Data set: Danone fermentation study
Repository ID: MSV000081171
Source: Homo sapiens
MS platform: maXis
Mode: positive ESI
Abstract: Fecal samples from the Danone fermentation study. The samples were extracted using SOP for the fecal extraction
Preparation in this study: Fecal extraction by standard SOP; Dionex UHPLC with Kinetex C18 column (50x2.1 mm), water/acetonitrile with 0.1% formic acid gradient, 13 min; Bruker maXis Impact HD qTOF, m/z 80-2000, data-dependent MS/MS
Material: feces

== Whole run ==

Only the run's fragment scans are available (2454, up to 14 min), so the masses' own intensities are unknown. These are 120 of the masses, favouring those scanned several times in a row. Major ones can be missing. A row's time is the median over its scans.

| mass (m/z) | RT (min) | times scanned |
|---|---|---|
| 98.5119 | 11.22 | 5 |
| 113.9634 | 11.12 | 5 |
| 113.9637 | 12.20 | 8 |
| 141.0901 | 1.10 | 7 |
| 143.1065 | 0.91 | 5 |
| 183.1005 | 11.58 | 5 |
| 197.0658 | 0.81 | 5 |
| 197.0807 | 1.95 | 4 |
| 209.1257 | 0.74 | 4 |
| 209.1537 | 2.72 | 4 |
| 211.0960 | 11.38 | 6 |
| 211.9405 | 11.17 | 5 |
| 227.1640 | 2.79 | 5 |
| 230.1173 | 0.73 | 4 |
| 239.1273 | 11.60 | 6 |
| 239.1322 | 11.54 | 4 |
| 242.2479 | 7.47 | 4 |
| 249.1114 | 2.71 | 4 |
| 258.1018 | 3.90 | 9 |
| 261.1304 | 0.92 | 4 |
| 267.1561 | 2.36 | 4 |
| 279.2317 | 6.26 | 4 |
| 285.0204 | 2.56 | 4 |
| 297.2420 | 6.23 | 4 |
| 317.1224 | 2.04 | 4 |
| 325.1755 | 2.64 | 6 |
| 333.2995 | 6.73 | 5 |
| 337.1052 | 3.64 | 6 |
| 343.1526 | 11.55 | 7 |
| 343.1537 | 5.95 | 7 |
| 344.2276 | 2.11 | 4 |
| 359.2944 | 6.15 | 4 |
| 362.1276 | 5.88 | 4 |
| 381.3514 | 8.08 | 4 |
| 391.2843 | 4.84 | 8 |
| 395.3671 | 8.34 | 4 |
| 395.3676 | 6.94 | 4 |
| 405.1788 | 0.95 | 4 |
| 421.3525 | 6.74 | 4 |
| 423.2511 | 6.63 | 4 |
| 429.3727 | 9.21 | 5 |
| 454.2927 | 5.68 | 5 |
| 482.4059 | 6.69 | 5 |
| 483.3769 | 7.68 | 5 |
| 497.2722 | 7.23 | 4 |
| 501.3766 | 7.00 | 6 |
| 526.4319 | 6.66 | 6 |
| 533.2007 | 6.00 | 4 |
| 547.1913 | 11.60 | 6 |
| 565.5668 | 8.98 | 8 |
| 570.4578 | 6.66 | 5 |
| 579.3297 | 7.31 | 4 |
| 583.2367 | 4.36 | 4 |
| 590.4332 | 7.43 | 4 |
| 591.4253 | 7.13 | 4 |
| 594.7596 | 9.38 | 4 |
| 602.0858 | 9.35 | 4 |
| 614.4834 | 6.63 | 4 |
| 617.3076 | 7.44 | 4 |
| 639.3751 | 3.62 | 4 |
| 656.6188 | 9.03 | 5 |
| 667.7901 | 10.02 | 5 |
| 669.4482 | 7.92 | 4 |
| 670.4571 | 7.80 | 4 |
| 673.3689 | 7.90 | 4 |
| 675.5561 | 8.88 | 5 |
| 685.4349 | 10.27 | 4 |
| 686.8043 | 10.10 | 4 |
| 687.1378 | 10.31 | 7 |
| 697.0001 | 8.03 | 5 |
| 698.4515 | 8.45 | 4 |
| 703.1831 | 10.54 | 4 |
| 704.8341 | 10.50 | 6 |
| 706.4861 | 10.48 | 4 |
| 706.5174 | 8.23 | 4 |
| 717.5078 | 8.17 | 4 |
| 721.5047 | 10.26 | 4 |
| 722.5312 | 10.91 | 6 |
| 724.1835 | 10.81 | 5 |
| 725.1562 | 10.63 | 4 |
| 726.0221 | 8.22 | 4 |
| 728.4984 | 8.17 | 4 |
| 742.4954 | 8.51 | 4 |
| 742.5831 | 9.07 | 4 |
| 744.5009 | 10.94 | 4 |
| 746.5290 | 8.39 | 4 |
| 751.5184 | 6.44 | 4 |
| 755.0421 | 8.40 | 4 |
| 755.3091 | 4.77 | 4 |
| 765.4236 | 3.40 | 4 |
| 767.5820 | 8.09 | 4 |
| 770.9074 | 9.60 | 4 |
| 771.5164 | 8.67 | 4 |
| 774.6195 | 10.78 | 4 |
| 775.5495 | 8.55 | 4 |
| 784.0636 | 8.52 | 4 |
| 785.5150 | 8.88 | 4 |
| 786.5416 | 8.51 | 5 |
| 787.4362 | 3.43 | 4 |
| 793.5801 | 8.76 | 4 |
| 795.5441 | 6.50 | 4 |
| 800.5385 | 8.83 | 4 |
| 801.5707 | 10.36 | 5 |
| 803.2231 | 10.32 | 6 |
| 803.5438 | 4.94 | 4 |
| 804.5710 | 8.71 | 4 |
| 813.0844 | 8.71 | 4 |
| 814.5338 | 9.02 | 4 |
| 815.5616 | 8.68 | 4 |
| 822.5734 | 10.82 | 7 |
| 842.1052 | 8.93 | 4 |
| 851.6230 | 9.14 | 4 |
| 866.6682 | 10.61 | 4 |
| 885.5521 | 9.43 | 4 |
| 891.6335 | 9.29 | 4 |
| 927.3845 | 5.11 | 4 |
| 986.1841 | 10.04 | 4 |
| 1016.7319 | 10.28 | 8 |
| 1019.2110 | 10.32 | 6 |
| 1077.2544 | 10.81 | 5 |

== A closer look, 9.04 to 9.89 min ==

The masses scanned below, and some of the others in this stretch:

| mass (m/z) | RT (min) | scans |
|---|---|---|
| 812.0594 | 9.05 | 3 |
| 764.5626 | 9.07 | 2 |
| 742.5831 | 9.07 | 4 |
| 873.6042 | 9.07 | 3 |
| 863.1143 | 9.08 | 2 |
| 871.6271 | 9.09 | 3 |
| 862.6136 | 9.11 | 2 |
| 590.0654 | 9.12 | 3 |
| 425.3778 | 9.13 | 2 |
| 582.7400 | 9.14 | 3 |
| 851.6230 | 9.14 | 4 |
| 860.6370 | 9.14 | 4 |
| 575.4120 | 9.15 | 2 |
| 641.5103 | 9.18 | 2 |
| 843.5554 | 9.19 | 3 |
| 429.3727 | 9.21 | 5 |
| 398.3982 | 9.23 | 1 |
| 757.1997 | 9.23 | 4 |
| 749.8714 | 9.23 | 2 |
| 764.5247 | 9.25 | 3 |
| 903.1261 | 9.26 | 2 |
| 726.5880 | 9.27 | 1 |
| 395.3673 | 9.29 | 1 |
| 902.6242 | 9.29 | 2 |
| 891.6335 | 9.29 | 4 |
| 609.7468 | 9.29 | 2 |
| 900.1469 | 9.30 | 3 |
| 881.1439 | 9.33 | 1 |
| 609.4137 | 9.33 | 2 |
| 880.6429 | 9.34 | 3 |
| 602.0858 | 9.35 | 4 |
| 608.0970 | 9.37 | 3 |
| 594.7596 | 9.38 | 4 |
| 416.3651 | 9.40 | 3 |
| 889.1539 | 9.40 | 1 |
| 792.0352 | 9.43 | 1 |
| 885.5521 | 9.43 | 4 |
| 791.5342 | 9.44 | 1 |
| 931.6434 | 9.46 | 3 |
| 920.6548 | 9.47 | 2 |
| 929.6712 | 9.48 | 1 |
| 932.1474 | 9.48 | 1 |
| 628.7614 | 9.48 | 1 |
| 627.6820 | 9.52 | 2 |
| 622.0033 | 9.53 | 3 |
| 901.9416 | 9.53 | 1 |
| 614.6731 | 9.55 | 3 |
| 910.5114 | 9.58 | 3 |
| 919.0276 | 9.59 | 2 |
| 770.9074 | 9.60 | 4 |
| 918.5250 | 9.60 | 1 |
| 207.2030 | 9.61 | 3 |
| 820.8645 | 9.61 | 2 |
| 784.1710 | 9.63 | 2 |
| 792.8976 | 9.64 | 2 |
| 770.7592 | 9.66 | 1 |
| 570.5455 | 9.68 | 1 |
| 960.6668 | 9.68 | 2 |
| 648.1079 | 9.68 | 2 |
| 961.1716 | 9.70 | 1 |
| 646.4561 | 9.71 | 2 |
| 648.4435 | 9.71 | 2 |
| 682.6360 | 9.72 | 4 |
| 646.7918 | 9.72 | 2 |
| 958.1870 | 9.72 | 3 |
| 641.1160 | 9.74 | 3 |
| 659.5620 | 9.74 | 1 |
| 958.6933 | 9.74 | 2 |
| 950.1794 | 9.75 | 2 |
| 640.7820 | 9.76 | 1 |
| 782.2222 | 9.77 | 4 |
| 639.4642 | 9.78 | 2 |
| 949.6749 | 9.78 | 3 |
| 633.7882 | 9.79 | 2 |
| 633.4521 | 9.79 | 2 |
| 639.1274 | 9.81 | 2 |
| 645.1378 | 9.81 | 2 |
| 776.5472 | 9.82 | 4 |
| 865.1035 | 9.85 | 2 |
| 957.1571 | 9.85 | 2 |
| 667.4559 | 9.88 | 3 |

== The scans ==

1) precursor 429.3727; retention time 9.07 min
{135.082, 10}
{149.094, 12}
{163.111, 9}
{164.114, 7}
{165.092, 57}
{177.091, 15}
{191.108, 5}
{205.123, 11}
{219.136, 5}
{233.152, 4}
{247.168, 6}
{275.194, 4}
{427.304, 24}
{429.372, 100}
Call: The ion is C29H49O2+.

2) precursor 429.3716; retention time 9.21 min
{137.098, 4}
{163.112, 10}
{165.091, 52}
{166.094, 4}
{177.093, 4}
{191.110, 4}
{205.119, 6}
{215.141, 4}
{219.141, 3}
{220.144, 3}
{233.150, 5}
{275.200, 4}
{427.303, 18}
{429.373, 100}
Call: Fragment formulas: 275.200 C18H27O2+, 165.091 C10H13O2+, 163.112 C11H15O+. The ion is C29H49O2+. Confidence 0.99.

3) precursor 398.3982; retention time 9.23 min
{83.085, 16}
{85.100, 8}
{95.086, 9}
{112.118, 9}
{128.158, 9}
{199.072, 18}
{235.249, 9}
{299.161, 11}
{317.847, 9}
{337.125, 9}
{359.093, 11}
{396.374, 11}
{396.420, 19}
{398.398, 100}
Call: Ion formula probably C25H52NO2+. A better scan would help confirm this.

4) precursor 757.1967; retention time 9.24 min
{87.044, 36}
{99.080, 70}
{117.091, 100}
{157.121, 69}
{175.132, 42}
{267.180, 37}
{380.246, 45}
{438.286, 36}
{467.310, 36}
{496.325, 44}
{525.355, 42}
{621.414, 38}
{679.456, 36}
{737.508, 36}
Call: Small ions: 87.044 C4H7O2+.

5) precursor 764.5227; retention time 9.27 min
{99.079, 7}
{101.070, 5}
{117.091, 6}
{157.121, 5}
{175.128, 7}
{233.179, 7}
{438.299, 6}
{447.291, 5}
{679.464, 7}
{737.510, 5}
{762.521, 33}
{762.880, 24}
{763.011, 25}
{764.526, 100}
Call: Neutral losses: HCN to 737.510. Ion formula probably C43H75NO8P+. A better scan would help confirm this.

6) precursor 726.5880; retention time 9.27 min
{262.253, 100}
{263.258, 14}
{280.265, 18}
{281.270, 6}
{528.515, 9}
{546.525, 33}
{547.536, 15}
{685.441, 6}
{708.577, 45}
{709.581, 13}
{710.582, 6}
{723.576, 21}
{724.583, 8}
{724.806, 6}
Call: Neutral losses: H2O to 708.577, C6H12O6 to 546.525. Peaks explained: 708.577 C42H78NO7+, 546.525 C36H68NO2+, 528.515 C36H66NO+, 262.253 C18H32N+. Tentatively the lipid HexCer 36:2;O2 (C42H79NO8, [M+H]+). Confidence 0.63.

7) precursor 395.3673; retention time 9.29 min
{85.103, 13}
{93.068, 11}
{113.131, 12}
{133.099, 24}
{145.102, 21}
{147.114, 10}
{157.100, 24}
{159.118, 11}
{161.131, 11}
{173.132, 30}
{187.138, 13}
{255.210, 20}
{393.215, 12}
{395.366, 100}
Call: Peaks explained: 255.210 C19H27+, 173.132 C13H17+, 161.131 C12H17+, 157.100 C12H13+. The ion is C29H47+.

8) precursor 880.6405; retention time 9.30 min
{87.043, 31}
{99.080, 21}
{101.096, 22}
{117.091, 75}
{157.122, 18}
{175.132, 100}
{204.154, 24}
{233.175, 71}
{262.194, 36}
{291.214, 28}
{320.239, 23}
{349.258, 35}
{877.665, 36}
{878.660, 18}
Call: Small ions: 157.122 C9H17O2+, 117.091 C6H13O2+, 87.043 C4H7O2+.

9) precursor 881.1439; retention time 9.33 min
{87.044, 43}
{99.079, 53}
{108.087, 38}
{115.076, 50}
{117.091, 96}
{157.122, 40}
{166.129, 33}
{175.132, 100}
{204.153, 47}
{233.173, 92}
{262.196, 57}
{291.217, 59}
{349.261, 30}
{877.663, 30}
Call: Small ions: 115.076 C6H11O2+, 87.044 C4H7O2+.

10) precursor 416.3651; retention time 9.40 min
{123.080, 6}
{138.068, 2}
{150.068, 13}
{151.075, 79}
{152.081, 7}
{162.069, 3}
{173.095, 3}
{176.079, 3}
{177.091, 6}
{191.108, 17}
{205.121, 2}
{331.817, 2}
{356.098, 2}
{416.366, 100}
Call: Formula candidates: C24H51NO2P+, score 0.10.

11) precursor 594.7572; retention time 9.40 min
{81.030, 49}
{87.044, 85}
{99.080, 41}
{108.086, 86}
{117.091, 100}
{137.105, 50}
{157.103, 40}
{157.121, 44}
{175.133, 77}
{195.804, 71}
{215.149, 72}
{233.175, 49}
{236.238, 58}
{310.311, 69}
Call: Small ions: 87.044 C4H7O2+.

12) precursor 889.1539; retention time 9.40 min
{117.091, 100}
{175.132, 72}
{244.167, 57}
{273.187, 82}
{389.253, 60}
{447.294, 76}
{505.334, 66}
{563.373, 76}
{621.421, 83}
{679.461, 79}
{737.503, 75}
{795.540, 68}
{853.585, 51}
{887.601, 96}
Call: No annotation.

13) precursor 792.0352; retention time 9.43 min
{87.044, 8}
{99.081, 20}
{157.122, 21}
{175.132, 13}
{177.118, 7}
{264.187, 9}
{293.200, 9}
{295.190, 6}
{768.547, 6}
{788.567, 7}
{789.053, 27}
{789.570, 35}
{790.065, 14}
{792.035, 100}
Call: Small ions: 99.081 C6H11O+, 87.044 C4H7O2+.

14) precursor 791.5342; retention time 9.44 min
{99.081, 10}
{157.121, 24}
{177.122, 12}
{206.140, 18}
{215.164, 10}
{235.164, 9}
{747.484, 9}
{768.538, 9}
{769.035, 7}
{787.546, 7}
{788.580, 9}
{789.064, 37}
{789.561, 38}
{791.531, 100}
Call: Small ions: 99.081 C6H11O+.

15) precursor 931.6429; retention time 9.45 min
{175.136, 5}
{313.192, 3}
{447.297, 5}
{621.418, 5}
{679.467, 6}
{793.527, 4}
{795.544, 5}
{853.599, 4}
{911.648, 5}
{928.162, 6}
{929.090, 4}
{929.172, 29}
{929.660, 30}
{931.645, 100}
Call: Neutral losses: C6H6 to 853.599.

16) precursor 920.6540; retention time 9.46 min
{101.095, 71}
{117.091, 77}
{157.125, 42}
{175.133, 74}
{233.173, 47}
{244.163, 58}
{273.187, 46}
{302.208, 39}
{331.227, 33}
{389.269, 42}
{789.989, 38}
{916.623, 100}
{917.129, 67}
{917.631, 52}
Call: Small ions: 117.091 C6H13O2+.

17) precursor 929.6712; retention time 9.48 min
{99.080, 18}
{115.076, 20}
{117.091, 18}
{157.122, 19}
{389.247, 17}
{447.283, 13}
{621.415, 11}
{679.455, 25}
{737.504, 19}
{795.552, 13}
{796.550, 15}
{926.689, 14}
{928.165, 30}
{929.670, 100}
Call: Small ions: 117.091 C6H13O2+, 115.076 C6H11O2+.

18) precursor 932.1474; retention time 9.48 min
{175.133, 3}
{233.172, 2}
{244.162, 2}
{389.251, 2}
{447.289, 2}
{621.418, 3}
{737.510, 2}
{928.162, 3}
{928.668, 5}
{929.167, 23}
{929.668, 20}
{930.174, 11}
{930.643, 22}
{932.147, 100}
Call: Unassigned.

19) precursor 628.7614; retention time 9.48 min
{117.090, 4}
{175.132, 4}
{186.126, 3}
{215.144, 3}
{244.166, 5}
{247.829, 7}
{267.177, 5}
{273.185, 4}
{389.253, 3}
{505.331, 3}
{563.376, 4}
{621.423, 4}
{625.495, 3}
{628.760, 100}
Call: Reads as inorganic or metal-containing ion. A better scan would help confirm this. Confidence 0.78.

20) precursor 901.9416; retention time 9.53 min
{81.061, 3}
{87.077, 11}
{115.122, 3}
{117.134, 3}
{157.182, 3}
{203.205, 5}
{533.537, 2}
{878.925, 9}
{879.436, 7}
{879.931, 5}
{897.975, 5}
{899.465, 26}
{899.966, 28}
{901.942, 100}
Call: Small ions: 115.122 C6H15N2+.

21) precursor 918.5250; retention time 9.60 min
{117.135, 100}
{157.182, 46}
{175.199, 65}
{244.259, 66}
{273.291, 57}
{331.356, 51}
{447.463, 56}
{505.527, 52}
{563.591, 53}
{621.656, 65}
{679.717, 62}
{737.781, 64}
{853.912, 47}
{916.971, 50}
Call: Unassigned.

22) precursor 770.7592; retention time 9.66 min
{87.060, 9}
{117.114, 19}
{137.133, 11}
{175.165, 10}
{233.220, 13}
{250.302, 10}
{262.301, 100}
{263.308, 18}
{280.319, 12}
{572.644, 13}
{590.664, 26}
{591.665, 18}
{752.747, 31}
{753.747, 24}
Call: Neutral losses: H2O to 752.747. Small ions: 137.133 C10H17+, 117.114 C4H13N4+.

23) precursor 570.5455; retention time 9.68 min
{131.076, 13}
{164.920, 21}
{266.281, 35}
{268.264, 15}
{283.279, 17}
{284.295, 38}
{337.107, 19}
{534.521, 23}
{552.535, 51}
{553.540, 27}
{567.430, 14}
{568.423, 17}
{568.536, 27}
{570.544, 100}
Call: Neutral losses: H2O to 552.535, 2 H2O to 534.521. Fragment formulas: 552.535 C35H70NO3+, 284.295 C18H38NO+. Ion formula probably C35H72NO4+.

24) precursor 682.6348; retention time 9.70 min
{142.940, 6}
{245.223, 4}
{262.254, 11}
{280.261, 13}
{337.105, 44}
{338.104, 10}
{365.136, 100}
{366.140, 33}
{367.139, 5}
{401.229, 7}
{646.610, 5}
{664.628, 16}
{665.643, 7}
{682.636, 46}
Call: The ion is C42H84NO5+.

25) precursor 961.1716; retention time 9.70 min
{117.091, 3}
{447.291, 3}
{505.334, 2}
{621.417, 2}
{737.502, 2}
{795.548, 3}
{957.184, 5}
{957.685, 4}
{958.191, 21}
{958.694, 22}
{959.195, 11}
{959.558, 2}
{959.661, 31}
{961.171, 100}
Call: Small ions: 117.091 C6H13O2+.

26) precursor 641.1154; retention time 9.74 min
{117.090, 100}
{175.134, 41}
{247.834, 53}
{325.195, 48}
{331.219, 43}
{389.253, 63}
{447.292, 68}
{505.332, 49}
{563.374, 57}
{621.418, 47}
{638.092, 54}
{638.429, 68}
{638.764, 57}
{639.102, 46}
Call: Ion formula probably C30H25O16+. A better scan would help confirm this. Some main peaks are unassigned, so the spectrum may be mixed.

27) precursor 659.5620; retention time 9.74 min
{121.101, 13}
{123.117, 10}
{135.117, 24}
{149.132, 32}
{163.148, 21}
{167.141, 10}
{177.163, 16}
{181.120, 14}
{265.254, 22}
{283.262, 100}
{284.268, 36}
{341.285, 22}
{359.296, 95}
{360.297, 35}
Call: Fragment formulas: 359.296 C24H39O2+, 283.262 C18H35O2+. Ion C42H75O5+, likely [M+H]+ of C42H74O5; structure open. Confidence 0.84. Class: Steroids and steroid derivatives.

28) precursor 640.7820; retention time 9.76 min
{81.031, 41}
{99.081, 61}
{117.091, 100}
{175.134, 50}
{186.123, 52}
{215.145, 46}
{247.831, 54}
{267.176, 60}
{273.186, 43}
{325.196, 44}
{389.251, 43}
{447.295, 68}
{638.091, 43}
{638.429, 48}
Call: Small ions: 99.081 C6H11O+.

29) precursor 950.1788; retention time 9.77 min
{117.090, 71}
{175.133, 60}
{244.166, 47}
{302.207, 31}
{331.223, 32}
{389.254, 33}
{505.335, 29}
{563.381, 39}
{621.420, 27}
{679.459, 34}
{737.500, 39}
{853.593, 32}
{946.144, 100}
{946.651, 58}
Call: Unassigned.

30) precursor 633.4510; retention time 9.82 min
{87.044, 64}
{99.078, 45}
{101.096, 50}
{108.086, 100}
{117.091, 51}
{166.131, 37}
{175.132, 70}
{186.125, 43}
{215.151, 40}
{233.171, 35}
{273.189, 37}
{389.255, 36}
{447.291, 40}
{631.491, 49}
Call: Small ions: 117.091 C6H13O2+, 87.044 C4H7O2+.

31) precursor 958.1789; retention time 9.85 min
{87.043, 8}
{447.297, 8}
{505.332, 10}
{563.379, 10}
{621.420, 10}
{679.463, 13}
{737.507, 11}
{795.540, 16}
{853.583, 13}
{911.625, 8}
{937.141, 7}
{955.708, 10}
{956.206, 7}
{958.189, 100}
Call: Small ions: 87.043 C4H7O2+.

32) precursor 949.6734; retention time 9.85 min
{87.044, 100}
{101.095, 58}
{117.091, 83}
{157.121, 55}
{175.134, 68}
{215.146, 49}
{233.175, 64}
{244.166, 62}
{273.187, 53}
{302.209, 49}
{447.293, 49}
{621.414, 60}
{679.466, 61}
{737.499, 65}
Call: Small ions: 117.091 C6H13O2+, 87.044 C4H7O2+.

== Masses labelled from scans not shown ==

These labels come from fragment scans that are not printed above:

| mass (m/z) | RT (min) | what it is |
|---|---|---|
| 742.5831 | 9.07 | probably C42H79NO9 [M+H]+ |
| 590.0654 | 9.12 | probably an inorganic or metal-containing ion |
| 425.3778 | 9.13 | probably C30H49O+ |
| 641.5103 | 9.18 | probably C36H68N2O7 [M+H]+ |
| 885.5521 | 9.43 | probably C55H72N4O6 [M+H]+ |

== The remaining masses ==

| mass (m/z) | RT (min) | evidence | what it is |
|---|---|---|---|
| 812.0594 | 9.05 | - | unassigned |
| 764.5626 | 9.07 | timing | probably [M+Na]+ of the molecule that gives 742.5831 (C42H79NO9) |
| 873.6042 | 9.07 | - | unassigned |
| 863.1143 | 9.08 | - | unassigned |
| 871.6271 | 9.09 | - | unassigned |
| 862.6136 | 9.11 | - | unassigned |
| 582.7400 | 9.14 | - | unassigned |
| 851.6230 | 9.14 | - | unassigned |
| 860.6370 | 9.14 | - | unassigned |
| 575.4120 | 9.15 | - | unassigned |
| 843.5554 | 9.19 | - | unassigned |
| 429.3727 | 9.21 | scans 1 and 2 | probably C29H49O2+ |
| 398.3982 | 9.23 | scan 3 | tentatively C25H52NO2+ |
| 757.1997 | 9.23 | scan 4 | unassigned |
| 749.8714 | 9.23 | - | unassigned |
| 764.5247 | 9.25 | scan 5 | tentatively C43H75NO8P+ |
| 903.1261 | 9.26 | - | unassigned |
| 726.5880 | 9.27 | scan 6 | tentatively HexCer 36:2;O2, C42H79NO8 [M+H]+ |
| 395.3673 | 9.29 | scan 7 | probably C29H47+ |
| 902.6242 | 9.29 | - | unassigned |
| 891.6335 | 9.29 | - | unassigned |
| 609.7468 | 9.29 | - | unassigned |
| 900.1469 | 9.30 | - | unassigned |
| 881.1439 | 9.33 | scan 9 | unassigned |
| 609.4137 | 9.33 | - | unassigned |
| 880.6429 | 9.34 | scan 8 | unassigned |
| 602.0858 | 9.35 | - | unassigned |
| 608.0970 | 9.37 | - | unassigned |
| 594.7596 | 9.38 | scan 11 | unassigned |
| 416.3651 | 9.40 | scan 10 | unassigned |
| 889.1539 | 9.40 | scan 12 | unassigned |
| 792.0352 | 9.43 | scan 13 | unassigned |
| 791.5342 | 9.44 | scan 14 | unassigned |
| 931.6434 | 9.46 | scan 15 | unassigned |
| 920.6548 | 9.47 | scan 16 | unassigned |
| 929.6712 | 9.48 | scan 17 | unassigned |
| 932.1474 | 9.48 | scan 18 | unassigned |
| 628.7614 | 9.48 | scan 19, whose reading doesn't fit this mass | unassigned |
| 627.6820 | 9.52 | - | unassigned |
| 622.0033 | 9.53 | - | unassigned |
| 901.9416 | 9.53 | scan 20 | unassigned |
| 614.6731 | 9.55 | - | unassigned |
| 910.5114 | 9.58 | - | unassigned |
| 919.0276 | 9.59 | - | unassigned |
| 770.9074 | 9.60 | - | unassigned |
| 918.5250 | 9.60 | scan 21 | unassigned |
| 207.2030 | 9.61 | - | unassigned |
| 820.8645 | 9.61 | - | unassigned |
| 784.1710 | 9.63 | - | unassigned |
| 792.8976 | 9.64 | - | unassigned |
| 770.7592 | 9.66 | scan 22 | unassigned |
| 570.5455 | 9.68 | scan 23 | tentatively C35H72NO4+ |
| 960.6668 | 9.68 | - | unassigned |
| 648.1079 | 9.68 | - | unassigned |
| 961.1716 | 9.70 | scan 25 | unassigned |
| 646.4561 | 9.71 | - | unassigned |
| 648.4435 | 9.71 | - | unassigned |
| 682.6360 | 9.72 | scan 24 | probably C42H84NO5+ |
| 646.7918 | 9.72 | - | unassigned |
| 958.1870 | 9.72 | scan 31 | unassigned |
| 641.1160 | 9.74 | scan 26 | tentatively C30H25O16+ (the spectrum may be mixed) |
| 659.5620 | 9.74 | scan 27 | probably C42H74O5 [M+H]+ |
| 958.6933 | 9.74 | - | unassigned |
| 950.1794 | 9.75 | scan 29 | unassigned |
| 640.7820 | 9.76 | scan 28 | unassigned |
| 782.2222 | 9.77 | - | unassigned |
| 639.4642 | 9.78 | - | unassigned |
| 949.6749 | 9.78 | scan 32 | unassigned |
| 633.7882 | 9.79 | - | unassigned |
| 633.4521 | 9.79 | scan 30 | unassigned |
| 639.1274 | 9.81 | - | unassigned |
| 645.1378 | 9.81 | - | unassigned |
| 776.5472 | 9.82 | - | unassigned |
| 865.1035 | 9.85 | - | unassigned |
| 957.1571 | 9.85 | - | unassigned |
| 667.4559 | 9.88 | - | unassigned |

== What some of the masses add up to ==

- At 9.07 min, 2 masses probably come from one molecule, C42H79NO9: 742.5831 [M+H]+ and 764.5626 [M+Na]+.